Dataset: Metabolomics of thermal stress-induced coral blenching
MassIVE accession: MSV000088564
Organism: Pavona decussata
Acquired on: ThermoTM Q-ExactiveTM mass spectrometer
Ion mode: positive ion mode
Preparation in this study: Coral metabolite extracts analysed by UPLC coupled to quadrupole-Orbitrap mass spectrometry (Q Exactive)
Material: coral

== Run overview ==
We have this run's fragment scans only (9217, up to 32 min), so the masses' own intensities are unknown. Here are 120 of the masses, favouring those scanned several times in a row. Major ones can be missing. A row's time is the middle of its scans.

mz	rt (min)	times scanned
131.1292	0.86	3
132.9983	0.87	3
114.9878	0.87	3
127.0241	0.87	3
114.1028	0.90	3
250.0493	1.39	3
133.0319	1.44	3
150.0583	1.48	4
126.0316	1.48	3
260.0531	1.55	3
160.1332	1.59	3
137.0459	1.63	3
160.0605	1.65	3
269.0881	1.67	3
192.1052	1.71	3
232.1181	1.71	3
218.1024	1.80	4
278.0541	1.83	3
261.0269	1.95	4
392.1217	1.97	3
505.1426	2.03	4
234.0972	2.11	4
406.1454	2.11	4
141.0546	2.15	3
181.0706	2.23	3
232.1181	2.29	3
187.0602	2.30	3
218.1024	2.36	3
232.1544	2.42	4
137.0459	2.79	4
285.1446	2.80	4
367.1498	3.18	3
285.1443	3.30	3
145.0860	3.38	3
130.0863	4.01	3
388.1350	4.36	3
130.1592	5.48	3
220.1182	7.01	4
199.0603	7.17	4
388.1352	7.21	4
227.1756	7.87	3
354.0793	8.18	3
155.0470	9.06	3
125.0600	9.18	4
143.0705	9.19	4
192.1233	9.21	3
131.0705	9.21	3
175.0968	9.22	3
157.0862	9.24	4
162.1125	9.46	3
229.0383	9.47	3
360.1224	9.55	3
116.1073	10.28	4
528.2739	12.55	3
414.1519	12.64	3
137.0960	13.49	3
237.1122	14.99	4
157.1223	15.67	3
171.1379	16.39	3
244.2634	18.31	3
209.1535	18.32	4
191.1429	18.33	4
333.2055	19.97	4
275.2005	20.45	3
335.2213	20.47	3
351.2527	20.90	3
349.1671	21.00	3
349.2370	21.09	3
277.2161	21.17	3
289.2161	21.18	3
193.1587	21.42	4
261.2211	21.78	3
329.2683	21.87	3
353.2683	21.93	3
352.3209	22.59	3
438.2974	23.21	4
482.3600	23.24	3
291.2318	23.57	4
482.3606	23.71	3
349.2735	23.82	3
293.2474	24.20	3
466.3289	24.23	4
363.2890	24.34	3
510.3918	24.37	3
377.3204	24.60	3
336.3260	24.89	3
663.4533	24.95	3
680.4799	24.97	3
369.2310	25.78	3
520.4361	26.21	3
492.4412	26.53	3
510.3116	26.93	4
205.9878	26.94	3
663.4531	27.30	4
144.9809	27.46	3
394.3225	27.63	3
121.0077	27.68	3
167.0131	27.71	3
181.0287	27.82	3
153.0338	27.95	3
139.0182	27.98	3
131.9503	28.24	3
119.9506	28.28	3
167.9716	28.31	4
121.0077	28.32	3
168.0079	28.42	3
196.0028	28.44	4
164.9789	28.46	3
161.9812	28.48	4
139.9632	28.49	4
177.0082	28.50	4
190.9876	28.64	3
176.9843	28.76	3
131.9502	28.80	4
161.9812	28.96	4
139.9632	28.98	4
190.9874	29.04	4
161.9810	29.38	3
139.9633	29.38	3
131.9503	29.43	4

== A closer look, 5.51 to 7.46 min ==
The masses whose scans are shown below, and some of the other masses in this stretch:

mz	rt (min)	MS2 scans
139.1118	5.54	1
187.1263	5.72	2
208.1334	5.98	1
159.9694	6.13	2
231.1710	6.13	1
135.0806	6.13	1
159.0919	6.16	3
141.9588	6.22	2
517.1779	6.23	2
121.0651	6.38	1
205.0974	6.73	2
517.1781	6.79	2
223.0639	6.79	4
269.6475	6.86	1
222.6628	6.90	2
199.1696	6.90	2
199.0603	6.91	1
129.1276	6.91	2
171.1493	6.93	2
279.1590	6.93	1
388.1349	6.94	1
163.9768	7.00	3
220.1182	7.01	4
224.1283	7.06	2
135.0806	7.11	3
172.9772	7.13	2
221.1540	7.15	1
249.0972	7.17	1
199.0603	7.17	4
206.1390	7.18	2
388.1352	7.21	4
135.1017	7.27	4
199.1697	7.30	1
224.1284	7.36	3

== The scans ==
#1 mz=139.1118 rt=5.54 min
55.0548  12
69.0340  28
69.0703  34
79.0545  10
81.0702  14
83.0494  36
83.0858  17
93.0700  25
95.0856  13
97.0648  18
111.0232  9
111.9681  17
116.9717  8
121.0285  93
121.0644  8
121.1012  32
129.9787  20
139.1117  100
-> Neutral losses: H2O to 121.1012, C3H6 to 97.0648, C2H6O to 93.0700, C4H8 to 83.0494. Fragments: 121.1012 C9H13+, 97.0648 C6H9O+, 93.0700 C7H9+, 83.0494 C5H7O+, 69.0703 C5H9+, 69.0340 C4H5O+. Composition C9H15O+; not identified further. Confidence 1.00.

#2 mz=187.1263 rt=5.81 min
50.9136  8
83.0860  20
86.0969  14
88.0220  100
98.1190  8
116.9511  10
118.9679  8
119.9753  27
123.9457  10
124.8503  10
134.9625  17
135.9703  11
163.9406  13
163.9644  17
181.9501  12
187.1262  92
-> Best ion formula, uncertain: C9H19N2S+. The call may need more than this one scan. Confidence 0.67.
Chance of each structure for C9H18N2S [M+H]+:
41% 3-cyclohexyl-1,1-dimethylthiourea, CN(C)C(=S)NC1CCCCC1
59% not listed

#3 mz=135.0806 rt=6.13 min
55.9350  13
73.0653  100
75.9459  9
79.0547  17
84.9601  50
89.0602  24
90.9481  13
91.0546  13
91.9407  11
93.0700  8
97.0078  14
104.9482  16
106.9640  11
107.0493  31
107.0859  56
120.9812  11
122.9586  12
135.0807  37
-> Neutral losses: CO to 107.0859, C2H4 to 107.0493. Assigned ions: 107.0859 C8H11+, 107.0493 C7H7O+, 91.0546 C7H7+, 79.0547 C6H7+. Composition C9H11O+; not identified further.

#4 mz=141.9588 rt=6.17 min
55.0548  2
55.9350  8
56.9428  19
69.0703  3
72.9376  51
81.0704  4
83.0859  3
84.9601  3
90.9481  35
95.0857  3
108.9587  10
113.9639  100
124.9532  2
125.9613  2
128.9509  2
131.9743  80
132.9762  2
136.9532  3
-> Reads as inorganic or metal-containing ion. Confidence 0.80.

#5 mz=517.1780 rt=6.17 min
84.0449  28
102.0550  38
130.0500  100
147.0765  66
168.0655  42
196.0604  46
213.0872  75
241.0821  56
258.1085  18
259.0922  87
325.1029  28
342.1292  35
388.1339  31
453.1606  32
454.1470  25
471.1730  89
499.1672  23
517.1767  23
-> Neutral losses: H2O to 499.1672, CH2O2 to 471.1730. Assigned ions: 471.1730 C19H27N4O10+, 259.0922 C10H15N2O6+, 241.0821 C10H13N2O5+, 213.0872 C9H13N2O4+, 147.0765 C5H11N2O3+, 130.0500 C5H8NO3+. Best ion formula, uncertain: C20H29N4O12+. Confidence 0.80.

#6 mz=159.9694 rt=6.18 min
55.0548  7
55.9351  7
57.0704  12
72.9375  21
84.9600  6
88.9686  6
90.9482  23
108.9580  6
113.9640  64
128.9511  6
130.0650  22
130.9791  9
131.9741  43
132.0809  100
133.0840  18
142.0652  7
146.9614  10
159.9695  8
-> Reads as inorganic or metal-containing ion. Confidence 0.80.

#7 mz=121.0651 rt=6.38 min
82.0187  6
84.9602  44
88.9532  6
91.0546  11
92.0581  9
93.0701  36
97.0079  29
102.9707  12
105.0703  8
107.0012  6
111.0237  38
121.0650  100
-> Neutral losses: CO to 93.0701, CH2O to 91.0546. Best ion formula, uncertain: C8H9O+. The call may need more than this one scan.

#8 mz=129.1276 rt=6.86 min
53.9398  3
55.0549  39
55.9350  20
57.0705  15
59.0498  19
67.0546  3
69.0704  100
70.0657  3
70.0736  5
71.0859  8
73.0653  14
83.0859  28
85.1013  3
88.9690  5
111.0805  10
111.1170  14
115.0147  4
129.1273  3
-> Ion C8H17O+, likely [M+H]+ of C8H16O; structure open. Confidence 0.98.
Chance of each structure for C8H16O [M+H]+:
9% 1-Octen-3-ol, C=CC(O)CCCCC
4% 2,5-dimethylhexanal, CC(C)CCC(C)C=O
3% 2-methylheptanal, CCCCCC(C)C=O
84% not listed

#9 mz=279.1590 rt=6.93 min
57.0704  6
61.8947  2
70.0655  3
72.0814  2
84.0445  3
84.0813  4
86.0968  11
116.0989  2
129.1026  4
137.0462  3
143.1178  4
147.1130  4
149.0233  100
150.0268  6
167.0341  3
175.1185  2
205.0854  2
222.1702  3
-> By mass alone: 86.0968 C5H12N+, 57.0704 C4H9+. Formula: undetermined. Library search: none.

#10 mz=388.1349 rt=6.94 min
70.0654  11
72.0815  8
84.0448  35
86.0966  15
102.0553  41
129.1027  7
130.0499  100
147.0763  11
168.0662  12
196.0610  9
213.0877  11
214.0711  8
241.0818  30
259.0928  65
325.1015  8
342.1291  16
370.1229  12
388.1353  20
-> Assigned ions: 342.1291 C14H20N3O7+, 259.0928 C10H15N2O6+, 241.0818 C10H13N2O5+, 130.0499 C5H8NO3+, 102.0553 C4H8NO2+, 84.0448 C4H6NO+. Composition C15H22N3O9+; not identified further. Confidence 0.93.

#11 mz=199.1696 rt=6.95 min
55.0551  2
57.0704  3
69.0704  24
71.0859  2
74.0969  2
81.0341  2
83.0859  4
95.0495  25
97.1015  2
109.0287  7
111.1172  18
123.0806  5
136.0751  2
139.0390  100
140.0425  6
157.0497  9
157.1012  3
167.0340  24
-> Best ion formula, uncertain: C12H23O2+. The call may need more than this one scan. Some main peaks are unassigned, so the spectrum may be mixed.

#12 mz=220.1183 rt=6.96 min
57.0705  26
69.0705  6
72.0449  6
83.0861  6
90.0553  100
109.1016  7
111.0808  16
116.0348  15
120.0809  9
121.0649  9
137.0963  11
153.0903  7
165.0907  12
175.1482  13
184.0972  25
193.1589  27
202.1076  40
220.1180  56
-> The precursor loses H2O (water) to 202.1076, H4O2 (two waters) to 184.0972. Tentative: pantothenic acid (C9H17NO5, [M+H]+), CC(C)(CO)C(O)C(=O)NCCC(=O)O, or a close isomer.

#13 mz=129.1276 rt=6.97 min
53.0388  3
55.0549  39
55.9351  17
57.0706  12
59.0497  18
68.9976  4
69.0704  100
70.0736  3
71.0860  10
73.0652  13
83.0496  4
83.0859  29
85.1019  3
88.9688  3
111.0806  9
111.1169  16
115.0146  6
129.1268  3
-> Assigned ions: 83.0859 C6H11+, 69.0704 C5H9+, 55.0549 C4H7+. Ion C8H17O+, likely [M+H]+ of C8H16O; structure open. Confidence 0.98.
Chance of each structure for C8H16O [M+H]+:
9% 1-Octen-3-ol, C=CC(O)CCCCC
4% 2,5-dimethylhexanal, CC(C)CCC(C)C=O
3% 2-methylheptanal, CCCCCC(C)C=O
84% not listed

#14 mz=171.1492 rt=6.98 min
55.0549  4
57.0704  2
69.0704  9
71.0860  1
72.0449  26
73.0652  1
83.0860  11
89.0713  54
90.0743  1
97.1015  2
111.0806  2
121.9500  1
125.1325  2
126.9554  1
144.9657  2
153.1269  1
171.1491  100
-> Peaks explained: 89.0713 C3H9N2O+, 72.0449 C3H6NO+. Ion C9H19N2O+, likely [M+H]+ of C9H18N2O; structure open. Confidence 0.91.
Chance of each structure for C9H18N2O [M+H]+:
49% 3-Cyclohexyl-1,1-dimethylurea, CN(C)C(=O)NC1CCCCC1
51% not listed

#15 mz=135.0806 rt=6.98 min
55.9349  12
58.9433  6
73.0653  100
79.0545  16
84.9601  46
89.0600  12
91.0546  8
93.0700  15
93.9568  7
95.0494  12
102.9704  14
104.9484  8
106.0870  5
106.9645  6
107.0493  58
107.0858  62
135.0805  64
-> Neutral losses: CO to 107.0858, C2H4 to 107.0493, C2H2O to 93.0700. Fragments: 107.0858 C8H11+, 107.0493 C7H7O+, 79.0545 C6H7+. Composition C9H11O+; not identified further.

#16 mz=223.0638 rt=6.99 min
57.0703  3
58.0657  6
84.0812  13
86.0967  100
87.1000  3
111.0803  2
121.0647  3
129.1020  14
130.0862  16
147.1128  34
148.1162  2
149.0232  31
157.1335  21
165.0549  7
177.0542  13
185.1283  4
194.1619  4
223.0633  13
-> By mass alone: 84.0812 C5H10N+, 58.0657 C3H8N+. Formula: undetermined. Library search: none.

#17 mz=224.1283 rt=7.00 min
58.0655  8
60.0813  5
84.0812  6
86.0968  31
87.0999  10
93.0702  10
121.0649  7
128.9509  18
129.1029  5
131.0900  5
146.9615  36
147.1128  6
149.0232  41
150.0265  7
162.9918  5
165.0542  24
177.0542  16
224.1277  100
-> Neutral losses: C3H9N to 165.0542. Best ion formula, uncertain: C12H18NO3+. The call may need more than this one scan.

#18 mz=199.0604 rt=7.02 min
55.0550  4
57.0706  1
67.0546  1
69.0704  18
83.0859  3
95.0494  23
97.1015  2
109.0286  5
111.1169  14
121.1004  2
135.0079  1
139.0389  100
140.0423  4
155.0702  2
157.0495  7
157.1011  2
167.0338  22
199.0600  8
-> Fragments: 167.0338 C8H7O4+, 157.0495 C7H9O4+, 139.0389 C7H7O3+, 109.0286 C6H5O2+, 95.0494 C6H7O+, 69.0704 C5H9+. Ion C9H11O5+, likely [M+H]+ of C9H10O5; structure open. Confidence 0.90.

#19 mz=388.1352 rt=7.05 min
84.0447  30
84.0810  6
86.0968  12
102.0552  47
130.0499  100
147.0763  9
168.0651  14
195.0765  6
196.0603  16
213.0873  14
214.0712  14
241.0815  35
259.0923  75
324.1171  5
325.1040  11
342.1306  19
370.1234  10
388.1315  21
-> Peaks explained: 259.0923 C10H15N2O6+, 241.0815 C10H13N2O5+, 130.0499 C5H8NO3+, 102.0552 C4H8NO2+. Composition C15H22N3O9+; not identified further. Confidence 0.93.

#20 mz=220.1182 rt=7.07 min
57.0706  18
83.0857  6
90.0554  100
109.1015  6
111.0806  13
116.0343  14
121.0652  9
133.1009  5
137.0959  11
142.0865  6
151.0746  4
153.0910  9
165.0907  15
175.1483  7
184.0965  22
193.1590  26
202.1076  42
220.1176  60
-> Fragments: 202.1076 C9H16NO4+, 90.0554 C3H8NO2+. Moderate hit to pantothenic acid, C(CC(=O)O)NC(=O)C(O)C(C)(C)CO; C9H17NO5 as [M+H]+. The formula is firmer than the structure.

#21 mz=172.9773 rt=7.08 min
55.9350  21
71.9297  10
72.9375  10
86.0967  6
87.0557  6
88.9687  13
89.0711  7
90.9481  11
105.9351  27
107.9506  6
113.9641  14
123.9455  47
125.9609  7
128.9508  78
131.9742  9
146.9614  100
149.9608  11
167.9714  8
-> Reads as inorganic or metal-containing ion. Confidence 0.80.

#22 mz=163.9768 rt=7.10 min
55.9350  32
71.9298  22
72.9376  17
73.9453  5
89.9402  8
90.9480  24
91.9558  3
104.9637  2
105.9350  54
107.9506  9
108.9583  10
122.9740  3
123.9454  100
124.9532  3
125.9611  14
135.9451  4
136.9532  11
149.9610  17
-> Reads as inorganic or metal-containing ion. Confidence 0.80.

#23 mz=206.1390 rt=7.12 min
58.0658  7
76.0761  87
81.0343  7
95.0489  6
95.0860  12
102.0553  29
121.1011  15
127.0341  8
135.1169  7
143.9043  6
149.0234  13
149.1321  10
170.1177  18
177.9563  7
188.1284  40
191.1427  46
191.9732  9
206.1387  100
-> Neutral losses: H2O to 188.1284, 2 H2O to 170.1177. Fragments: 188.1284 C9H18NO3+, 170.1177 C9H16NO2+, 102.0553 C4H8NO2+, 95.0860 C7H11+, 76.0761 C3H10NO+, 58.0658 C3H8N+. Likely Dexpanthenol, CC(C)(CO)C(O)C(=O)NCCCO or a close isomer (C9H19NO4, [M+H]+). Confidence 0.83.
Chance of each structure for C9H19NO4 [M+H]+:
42% Dexpanthenol, CC(C)(CO)C(O)C(=O)NCCCO
58% not listed

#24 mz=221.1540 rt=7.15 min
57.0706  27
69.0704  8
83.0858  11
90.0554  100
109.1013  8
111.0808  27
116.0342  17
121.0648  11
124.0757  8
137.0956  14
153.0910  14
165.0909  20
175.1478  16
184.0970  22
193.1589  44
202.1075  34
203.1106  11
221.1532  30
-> Neutral losses: CO to 193.1589, CH2O2 to 175.1478, C4H8 to 165.0909, C5H8 to 153.0910. Peaks explained: 193.1589 C13H21O+, 175.1478 C13H19+, 165.0909 C10H13O2+, 153.0910 C9H13O2+, 111.0808 C7H11O+, 57.0706 C4H9+. Ion C14H21O2+, likely [M+H]+ of C14H20O2; structure open. Confidence 0.84.
Chance of each structure for C14H20O2 [M+H]+:
11% 2,6-Di-tert-butyl-1,4-benzoquinone, CC(C)(C)C1=CC(=O)C=C(C(C)(C)C)C1=O
5% 3,5-Di-tert-butyl-o-benzoquinone, CC(C)(C)C1=CC(=O)C(=O)C(C(C)(C)C)=C1
84% not listed

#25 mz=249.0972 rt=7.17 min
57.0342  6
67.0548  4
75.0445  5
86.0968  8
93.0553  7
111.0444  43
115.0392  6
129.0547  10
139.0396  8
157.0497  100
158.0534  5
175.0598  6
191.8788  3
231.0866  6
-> Peaks explained: 157.0497 C7H9O4+, 129.0547 C6H9O3+, 111.0444 C6H7O2+. Ion C10H17O7+, likely [M+H]+ of C10H16O7; structure open. Confidence 0.78.

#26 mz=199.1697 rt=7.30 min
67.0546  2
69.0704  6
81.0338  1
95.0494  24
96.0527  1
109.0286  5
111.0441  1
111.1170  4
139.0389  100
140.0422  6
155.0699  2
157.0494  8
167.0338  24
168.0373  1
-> By mass alone: 69.0704 C5H9+. Formula: undetermined. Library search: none.

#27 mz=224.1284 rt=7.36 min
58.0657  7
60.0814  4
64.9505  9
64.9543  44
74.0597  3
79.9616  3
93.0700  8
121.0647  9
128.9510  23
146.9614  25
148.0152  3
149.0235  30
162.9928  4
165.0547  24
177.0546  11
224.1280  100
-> Neutral losses: C3H9N to 165.0547. Best ion formula, uncertain: C12H18NO3+. The call may need more than this one scan. Some main peaks are unassigned, so the spectrum may be mixed.

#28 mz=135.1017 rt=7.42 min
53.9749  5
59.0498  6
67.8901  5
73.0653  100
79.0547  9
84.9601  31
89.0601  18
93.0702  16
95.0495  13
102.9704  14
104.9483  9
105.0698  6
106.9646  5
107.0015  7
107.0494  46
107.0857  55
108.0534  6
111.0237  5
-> Neutral losses: C2H6O to 89.0601. Fragment formulas: 89.0601 C4H9O2+, 73.0653 C4H9O+, 59.0498 C3H7O+. Tentatively 2-(2-Ethoxyethoxy)ethanol, CCOCCOCCO or a related isomer (C6H14O3, [M+H]+).

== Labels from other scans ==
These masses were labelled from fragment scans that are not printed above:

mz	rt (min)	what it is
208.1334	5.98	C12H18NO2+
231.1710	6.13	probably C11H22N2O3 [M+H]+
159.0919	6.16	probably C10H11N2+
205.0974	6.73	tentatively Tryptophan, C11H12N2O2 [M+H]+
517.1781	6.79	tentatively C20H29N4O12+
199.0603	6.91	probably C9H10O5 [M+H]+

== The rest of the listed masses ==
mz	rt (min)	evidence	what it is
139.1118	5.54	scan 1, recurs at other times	C9H15O+ (perhaps background, or a peak's tail)
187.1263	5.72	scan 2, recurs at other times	tentatively C9H19N2S+ (perhaps background, or a peak's tail)
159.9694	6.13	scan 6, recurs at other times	probably an inorganic or metal-containing ion (perhaps background, or a peak's tail)
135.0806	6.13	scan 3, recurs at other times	probably C9H11O+ (perhaps background, or a peak's tail)
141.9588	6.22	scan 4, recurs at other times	probably an inorganic or metal-containing ion (perhaps background, or a peak's tail)
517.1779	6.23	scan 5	tentatively C20H29N4O12+
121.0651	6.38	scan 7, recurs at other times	tentatively C8H9O+ (perhaps background, or a peak's tail)
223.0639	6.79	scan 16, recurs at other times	unlabelled (perhaps background, or a peak's tail)
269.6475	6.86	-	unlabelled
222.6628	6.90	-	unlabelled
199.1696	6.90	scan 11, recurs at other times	tentatively C12H23O2+ (the spectrum may be mixed) (perhaps background, or a peak's tail)
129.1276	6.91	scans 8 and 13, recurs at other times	probably C8H16O [M+H]+ (perhaps background, or a peak's tail)
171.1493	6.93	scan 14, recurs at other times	probably C9H18N2O [M+H]+ (perhaps background, or a peak's tail)
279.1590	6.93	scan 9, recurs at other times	unlabelled (perhaps background, or a peak's tail)
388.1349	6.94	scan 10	C15H22N3O9+
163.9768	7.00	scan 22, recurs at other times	probably an inorganic or metal-containing ion (perhaps background, or a peak's tail)
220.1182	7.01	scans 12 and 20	tentatively pantothenic acid or an isomer, C9H17NO5 [M+H]+
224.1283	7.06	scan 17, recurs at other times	tentatively C12H18NO3+ (perhaps background, or a peak's tail)
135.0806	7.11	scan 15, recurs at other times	probably C9H11O+ (perhaps background, or a peak's tail)
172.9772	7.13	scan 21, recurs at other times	probably an inorganic or metal-containing ion (perhaps background, or a peak's tail)
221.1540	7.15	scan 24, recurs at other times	probably C14H20O2 [M+H]+ (perhaps background, or a peak's tail)
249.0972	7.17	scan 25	probably C10H16O7 [M+H]+
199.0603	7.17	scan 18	probably C9H10O5 [M+H]+
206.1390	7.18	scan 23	likely Dexpanthenol or an isomer, C9H19NO4 [M+H]+
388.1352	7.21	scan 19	C15H22N3O9+
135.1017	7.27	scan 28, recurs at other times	tentatively 2-(2-Ethoxyethoxy)ethanol or an isomer, C6H14O3 [M+H]+, usually a lab contaminant (perhaps background, or a peak's tail)
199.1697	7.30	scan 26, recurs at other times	unlabelled (perhaps background, or a peak's tail)
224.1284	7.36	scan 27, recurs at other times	tentatively C12H18NO3+ (the spectrum may be mixed) (perhaps background, or a peak's tail)